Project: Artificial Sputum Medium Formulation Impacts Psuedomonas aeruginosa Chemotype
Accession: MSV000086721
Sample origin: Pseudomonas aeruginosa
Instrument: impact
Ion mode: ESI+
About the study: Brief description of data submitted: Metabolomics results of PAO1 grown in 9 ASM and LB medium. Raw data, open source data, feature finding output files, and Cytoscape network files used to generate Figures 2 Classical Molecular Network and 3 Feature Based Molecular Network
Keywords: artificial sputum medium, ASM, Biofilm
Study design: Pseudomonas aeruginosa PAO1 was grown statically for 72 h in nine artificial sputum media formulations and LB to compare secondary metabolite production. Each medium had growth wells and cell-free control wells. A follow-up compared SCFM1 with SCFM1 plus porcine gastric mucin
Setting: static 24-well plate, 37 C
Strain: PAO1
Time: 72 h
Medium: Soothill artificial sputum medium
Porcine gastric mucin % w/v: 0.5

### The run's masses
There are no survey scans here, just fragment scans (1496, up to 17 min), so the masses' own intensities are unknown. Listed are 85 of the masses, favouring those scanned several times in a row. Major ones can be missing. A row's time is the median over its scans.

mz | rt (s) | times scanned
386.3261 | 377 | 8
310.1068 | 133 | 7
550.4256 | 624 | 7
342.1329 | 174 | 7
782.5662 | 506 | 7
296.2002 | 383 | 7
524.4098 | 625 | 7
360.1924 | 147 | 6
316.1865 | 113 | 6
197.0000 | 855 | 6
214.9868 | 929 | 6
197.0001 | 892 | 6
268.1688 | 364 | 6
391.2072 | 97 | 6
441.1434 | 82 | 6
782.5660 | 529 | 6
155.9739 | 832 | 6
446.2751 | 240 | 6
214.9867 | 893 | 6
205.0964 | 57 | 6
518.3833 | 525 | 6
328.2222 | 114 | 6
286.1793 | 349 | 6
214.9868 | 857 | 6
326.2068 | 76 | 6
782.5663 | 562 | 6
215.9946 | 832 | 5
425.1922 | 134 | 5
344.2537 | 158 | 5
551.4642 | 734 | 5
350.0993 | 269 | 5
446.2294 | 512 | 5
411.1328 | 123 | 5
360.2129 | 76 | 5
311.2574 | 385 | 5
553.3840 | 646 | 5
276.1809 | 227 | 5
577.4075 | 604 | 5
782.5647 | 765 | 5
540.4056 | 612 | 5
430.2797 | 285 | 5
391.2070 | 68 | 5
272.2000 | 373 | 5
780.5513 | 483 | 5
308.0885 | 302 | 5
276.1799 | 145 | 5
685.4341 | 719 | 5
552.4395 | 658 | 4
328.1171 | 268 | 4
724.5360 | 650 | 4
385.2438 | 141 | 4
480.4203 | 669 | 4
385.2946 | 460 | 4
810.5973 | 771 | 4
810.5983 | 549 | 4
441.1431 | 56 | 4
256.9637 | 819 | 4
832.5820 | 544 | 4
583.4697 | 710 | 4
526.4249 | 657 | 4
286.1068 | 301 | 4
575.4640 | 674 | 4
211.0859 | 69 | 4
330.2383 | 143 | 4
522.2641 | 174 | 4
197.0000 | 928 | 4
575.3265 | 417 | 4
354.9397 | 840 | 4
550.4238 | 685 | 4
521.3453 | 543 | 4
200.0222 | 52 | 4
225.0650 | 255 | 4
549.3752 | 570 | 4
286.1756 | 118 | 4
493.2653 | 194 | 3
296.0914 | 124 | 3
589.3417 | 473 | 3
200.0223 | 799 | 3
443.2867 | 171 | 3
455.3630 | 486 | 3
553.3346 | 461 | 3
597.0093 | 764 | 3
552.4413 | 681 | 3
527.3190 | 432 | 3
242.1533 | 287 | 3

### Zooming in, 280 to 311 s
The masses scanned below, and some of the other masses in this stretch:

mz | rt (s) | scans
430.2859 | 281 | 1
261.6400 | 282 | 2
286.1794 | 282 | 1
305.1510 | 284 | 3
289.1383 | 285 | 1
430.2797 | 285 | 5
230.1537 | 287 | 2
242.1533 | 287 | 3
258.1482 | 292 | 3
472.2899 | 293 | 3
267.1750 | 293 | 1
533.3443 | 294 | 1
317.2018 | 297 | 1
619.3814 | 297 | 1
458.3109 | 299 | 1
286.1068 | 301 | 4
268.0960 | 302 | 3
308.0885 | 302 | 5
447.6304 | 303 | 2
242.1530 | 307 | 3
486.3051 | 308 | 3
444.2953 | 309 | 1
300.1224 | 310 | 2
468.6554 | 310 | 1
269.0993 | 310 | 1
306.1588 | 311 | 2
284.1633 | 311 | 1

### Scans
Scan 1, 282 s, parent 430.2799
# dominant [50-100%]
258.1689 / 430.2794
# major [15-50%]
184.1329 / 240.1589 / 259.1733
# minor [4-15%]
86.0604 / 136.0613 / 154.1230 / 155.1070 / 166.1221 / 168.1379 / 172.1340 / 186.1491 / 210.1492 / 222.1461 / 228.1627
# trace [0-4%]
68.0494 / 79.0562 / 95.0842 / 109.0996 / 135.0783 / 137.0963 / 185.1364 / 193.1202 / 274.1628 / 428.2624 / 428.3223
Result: Formula candidates: C22H40NO7+ 0.27. By mass alone: 155.1070 C9H15O2+, 154.1230 C9H16NO+, 86.0604 C4H8NO+.

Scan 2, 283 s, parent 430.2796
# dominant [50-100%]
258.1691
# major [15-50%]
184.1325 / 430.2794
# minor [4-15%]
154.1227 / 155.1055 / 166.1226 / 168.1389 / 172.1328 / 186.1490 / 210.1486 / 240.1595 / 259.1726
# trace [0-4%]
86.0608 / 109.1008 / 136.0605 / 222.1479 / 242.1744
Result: Tentative composition C23H36N5O3+. A better scan would help confirm this. Estimated probability 0.68.
Peak assignments: 154.1227 C9H16NO+; 155.1055 C9H15O2+; 166.1226 C10H16NO+; 172.1328 C9H18NO2+; 184.1325 C10H18NO2+; 186.1490 C10H20NO2+; 210.1486 C12H20NO2+; 240.1595 C13H22NO3+ (loss of C10H14N4); 258.1691 C14H20N5+ (loss of C9H16O3); 430.2794 C23H36N5O3+ (precursor)

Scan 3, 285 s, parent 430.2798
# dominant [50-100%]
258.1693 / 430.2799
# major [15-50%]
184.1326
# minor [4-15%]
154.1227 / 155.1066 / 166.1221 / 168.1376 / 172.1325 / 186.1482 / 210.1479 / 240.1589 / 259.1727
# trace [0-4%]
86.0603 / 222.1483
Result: Tentative composition C23H36N5O3+. A better scan would help confirm this. Estimated probability 0.63.
Peak assignments: 154.1227 C9H16NO+; 155.1066 C9H15O2+; 166.1221 C10H16NO+; 168.1376 C10H18NO+; 172.1325 C9H18NO2+; 184.1326 C10H18NO2+; 186.1482 C10H20NO2+; 210.1479 C12H20NO2+; 240.1589 C13H22NO3+ (loss of C10H14N4); 258.1693 C14H20N5+ (loss of C9H16O3); 430.2799 C23H36N5O3+ (precursor)

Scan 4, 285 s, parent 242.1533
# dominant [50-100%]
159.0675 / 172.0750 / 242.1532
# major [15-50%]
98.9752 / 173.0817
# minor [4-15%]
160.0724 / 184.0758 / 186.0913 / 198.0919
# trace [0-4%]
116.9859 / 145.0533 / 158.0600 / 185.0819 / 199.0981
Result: Composition C16H20NO+; not identified further. Estimated probability 1.00. Likely class: Quinolines and derivatives.
Peak assignments: 158.0600 C10H8NO+ (loss of C6H12); 159.0675 C10H9NO+•; 172.0750 C11H10NO+ (loss of C5H10); 184.0758 C12H10NO+ (loss of C4H10); 186.0913 C12H12NO+ (loss of C4H8); 198.0919 C13H12NO+ (loss of C3H8); 242.1532 C16H20NO+ (precursor)

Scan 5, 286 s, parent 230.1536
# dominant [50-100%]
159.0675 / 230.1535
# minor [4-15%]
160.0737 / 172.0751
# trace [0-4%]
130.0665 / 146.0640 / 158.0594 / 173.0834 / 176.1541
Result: Likely formula C15H19NO ([M+H]+, ion C15H20NO+). A better scan would help confirm this. Estimated probability 0.91.
Ranked candidates for C15H19NO [M+H]+: 2-hexyl-1H-quinolin-4-one, CCCCCCc1cc(=O)c2ccccc2[nH]1 (in silico) (0.14); other (0.86)
Peak assignments: 159.0675 C10H9NO+•; 172.0751 C11H10NO+ (loss of C4H10); 230.1535 C15H20NO+ (precursor)

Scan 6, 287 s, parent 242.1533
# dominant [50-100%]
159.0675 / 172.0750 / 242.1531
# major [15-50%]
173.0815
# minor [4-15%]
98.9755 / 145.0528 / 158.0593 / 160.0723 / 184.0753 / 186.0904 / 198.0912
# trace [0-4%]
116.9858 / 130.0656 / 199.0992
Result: Composition C16H20NO+; not identified further. Estimated probability 1.00. Likely class: Quinolines and derivatives.
Peak assignments: 158.0593 C10H8NO+ (loss of C6H12); 159.0675 C10H9NO+•; 172.0750 C11H10NO+ (loss of C5H10); 184.0753 C12H10NO+ (loss of C4H10); 186.0904 C12H12NO+ (loss of C4H8); 198.0912 C13H12NO+ (loss of C3H8); 242.1531 C16H20NO+ (precursor)

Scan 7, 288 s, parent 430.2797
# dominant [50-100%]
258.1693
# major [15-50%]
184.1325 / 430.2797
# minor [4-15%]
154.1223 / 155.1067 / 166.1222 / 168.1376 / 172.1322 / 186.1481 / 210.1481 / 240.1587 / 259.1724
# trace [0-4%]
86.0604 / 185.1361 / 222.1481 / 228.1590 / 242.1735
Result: Tentative composition C23H36N5O3+. A better scan would help confirm this. Estimated probability 0.71.
Peak assignments: 154.1223 C9H16NO+; 155.1067 C9H15O2+; 166.1222 C10H16NO+; 168.1376 C10H18NO+; 172.1322 C9H18NO2+; 184.1325 C10H18NO2+; 186.1481 C10H20NO2+; 210.1481 C12H20NO2+; 240.1587 C13H22NO3+ (loss of C10H14N4); 258.1693 C14H20N5+ (loss of C9H16O3); 430.2797 C23H36N5O3+ (precursor)

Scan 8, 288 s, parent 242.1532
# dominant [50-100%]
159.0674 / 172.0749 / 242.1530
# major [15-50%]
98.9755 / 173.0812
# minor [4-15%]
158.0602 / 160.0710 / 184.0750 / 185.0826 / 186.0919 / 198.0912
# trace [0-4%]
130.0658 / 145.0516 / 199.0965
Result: Composition C16H20NO+; not identified further. Estimated probability 1.00. Likely class: Quinolines and derivatives.
Peak assignments: 158.0602 C10H8NO+ (loss of C6H12); 159.0674 C10H9NO+•; 172.0749 C11H10NO+ (loss of C5H10); 184.0750 C12H10NO+ (loss of C4H10); 186.0919 C12H12NO+ (loss of C4H8); 198.0912 C13H12NO+ (loss of C3H8); 242.1530 C16H20NO+ (precursor)

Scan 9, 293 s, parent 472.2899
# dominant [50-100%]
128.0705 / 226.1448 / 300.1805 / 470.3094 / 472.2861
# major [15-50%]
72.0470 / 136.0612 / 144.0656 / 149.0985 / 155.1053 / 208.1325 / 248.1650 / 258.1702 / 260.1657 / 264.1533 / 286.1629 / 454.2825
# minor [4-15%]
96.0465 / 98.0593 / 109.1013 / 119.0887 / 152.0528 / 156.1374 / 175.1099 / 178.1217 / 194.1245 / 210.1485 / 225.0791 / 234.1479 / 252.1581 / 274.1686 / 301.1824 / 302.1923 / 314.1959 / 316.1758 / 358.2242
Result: By mass alone: 144.0656 C6H10NO3+, 128.0705 C6H10NO2+, 109.1013 C8H13+.

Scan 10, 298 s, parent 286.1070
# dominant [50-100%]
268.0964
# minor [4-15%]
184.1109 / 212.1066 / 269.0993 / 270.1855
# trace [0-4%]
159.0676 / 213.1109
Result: [M+H]+ of C16H15NO4, probably Coumarin 343, O=C(O)c1cc2cc3c4c(c2oc1=O)CCCN4CCC3. Estimated probability 0.82. Likely class: Coumarins and derivatives.
Ranked candidates for C16H15NO4 [M+H]+: Coumarin 343, O=C(O)c1cc2cc3c4c(c2oc1=O)CCCN4CCC3 (0.82); other (0.18)
Peak assignments: 184.1109 C13H14N+ (loss of C3H2O4); 212.1066 C14H14NO+ (loss of C2H2O3); 268.0964 C16H14NO3+ (loss of H2O)

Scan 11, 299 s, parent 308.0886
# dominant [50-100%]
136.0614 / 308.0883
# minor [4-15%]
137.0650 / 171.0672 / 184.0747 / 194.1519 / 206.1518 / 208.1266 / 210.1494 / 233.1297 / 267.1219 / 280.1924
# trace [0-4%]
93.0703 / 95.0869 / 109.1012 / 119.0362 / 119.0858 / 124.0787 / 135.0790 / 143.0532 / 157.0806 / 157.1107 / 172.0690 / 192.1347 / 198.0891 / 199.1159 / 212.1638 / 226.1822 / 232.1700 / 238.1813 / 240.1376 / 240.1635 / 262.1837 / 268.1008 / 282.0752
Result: Comes out with scan 10, and together they fit one molecule, C16H15NO4, as [M+H]+ there and [M+Na]+ here. That would make the ion C16H15NNaO4+.

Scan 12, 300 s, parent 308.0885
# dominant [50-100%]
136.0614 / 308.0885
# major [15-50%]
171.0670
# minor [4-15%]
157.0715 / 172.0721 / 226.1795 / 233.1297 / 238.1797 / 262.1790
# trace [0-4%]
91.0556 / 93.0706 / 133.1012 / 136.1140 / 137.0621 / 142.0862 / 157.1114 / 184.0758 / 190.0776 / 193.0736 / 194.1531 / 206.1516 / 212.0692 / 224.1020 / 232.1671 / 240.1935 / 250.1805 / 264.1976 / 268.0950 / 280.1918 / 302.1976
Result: Elutes with scan 10, and the two masses fit one molecule, C16H15NO4, as [M+H]+ there and [M+Na]+ here. So this ion is probably C16H15NNaO4+.

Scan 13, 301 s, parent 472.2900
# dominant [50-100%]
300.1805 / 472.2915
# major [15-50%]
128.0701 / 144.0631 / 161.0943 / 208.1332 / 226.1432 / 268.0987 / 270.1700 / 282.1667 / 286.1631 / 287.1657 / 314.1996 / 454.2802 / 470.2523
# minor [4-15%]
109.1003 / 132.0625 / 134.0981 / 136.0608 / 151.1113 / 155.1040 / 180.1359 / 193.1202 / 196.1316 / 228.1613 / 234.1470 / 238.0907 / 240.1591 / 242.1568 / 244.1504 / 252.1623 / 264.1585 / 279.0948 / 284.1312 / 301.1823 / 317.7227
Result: Precursor loses H2O to 454.2802. By mass alone: 109.1003 C8H13+.

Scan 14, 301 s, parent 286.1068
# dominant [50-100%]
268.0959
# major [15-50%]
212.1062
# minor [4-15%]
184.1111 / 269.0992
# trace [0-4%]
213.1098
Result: [M+H]+ of C16H15NO4, probably Coumarin 343, O=C(O)c1cc2cc3c4c(c2oc1=O)CCCN4CCC3. Estimated probability 0.82. Likely class: Coumarins and derivatives.
Ranked candidates for C16H15NO4 [M+H]+: Coumarin 343, O=C(O)c1cc2cc3c4c(c2oc1=O)CCCN4CCC3 (0.82); other (0.18)
Peak assignments: 184.1111 C13H14N+ (loss of C3H2O4); 212.1062 C14H14NO+ (loss of C2H2O3); 268.0959 C16H14NO3+ (loss of H2O)

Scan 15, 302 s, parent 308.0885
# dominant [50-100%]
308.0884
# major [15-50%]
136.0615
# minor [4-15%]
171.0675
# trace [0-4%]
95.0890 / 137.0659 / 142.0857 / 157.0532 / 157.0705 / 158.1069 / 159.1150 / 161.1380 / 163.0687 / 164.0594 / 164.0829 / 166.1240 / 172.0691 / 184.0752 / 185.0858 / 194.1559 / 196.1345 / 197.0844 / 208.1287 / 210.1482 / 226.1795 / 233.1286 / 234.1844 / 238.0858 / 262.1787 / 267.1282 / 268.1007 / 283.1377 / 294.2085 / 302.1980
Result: Comes out with scan 10, and together they fit one molecule, C16H15NO4, as [M+H]+ there and [M+Na]+ here. The ion is then C16H15NNaO4+.

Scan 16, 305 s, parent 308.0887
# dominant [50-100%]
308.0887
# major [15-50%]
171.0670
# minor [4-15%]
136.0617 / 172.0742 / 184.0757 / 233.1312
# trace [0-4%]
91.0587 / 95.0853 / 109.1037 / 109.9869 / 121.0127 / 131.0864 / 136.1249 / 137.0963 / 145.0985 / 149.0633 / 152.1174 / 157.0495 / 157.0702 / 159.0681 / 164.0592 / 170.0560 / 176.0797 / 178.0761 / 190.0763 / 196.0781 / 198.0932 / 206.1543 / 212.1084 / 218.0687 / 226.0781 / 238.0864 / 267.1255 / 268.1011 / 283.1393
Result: Comes out with scan 10, and the two masses fit one molecule, C16H15NO4, as [M+H]+ there and [M+Na]+ here. Without that clue: By mass alone: 152.1174 C8H14N3+, 137.0963 C9H13O+, 95.0853 C7H11+.

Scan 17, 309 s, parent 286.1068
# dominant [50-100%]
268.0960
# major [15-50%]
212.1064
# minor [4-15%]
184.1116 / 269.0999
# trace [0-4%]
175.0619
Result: [M+H]+ of C16H15NO4, probably Coumarin 343, O=C(O)c1cc2cc3c4c(c2oc1=O)CCCN4CCC3. Estimated probability 0.82. Likely class: Coumarins and derivatives.
Ranked candidates for C16H15NO4 [M+H]+: Coumarin 343, O=C(O)c1cc2cc3c4c(c2oc1=O)CCCN4CCC3 (0.82); other (0.18)
Peak assignments: 184.1116 C13H14N+ (loss of C3H2O4); 212.1064 C14H14NO+ (loss of C2H2O3); 268.0960 C16H14NO3+ (loss of H2O)

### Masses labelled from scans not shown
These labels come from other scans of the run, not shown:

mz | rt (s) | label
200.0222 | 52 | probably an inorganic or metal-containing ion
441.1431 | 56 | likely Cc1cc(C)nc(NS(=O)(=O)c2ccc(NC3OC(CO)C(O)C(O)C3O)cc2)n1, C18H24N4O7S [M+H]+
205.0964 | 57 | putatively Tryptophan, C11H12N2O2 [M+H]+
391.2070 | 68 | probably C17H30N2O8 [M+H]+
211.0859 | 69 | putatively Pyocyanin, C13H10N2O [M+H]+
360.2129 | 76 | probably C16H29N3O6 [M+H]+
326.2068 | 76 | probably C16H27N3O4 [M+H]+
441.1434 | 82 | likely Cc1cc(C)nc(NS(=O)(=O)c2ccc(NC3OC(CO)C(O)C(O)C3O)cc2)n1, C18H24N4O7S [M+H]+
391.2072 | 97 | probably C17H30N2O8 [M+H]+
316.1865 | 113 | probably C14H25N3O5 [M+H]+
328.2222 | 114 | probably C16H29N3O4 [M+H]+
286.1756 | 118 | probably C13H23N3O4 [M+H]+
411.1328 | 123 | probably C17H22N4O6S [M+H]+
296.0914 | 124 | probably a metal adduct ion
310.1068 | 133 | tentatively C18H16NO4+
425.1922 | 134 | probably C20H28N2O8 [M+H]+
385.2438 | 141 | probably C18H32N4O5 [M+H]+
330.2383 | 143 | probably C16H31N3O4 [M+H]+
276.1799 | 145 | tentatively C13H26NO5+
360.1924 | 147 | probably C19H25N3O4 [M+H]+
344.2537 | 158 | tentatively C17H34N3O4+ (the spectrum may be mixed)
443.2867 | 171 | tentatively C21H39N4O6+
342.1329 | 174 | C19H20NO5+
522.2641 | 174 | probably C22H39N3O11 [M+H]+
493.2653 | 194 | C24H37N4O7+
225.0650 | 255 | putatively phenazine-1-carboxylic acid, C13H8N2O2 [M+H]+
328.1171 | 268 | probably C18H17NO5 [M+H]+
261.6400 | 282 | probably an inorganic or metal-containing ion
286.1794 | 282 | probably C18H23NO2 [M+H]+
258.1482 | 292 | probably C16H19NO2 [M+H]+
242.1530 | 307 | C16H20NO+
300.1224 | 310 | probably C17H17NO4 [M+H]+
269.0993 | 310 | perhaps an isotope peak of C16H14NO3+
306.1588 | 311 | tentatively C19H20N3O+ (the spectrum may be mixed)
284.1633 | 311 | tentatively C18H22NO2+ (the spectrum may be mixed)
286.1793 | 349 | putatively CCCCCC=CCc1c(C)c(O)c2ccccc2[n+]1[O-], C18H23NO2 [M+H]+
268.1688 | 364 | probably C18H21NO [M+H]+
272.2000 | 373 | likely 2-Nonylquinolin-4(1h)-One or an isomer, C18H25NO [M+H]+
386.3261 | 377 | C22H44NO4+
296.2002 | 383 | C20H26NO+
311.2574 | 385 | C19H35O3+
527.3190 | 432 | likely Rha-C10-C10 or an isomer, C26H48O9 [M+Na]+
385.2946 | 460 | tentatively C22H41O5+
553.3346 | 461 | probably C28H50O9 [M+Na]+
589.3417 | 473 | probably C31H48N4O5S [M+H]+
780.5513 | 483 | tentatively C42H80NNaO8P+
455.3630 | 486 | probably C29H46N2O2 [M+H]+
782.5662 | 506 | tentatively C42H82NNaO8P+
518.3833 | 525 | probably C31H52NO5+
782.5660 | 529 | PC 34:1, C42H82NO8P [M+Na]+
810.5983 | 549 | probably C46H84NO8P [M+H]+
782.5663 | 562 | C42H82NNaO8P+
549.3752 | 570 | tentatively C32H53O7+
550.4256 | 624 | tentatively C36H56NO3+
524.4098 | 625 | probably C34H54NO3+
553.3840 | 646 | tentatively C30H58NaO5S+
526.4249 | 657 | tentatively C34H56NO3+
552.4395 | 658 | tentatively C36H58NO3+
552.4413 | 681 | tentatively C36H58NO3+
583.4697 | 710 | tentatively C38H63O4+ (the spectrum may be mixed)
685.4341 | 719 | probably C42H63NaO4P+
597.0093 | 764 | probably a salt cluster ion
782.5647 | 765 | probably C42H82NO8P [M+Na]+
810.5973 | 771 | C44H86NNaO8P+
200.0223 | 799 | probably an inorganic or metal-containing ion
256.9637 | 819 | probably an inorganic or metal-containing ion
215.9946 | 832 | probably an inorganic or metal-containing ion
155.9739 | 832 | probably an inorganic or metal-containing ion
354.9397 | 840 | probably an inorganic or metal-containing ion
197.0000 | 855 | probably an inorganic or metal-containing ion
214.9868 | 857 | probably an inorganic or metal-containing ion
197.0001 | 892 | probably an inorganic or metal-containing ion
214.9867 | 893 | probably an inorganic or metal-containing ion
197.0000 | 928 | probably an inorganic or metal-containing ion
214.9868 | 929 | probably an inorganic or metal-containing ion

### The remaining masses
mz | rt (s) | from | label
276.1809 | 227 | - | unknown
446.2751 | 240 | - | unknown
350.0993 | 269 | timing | probably [M+Na]+ of the molecule that gives 328.1171 (C18H17NO5)
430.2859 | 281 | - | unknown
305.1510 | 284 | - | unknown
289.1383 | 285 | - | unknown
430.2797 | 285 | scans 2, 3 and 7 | tentatively C23H36N5O3+
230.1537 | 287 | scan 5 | probably C15H19NO [M+H]+
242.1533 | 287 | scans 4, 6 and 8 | C16H20NO+
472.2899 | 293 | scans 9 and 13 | unknown
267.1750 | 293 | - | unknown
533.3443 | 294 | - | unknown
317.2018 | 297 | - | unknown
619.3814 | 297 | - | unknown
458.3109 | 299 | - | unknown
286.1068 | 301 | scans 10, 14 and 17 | likely Coumarin 343, C16H15NO4 [M+H]+, usually a lab contaminant
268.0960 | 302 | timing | probably [M+H-H2O]+ of the molecule that gives 286.1068 (likely Coumarin 343), usually a lab contaminant
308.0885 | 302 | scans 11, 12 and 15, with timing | probably [M+Na]+ of the molecule that gives 286.1068 (likely Coumarin 343), usually a lab contaminant
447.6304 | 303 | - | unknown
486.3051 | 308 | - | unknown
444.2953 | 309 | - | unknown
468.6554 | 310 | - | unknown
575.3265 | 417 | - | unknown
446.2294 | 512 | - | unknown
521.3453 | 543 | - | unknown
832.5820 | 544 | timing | probably [M+Na]+ of the molecule that gives 810.5983 (C46H84NO8P)
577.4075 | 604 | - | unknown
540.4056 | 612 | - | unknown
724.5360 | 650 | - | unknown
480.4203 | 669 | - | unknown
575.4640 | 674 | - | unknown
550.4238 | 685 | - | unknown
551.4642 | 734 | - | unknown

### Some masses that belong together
- At 268 s, 2 masses probably come from one molecule, C18H17NO5: 328.1171 [M+H]+ and 350.0993 [M+Na]+.
- At 301 s, 3 masses probably come from one molecule, likely Coumarin 343 (C16H15NO4), usually a lab contaminant: 286.1068 [M+H]+, 308.0885 [M+Na]+ and 268.0960 [M+H-H2O]+.
- At 549 s, 2 masses probably come from one molecule, C46H84NO8P: 810.5983 [M+H]+ and 832.5820 [M+Na]+.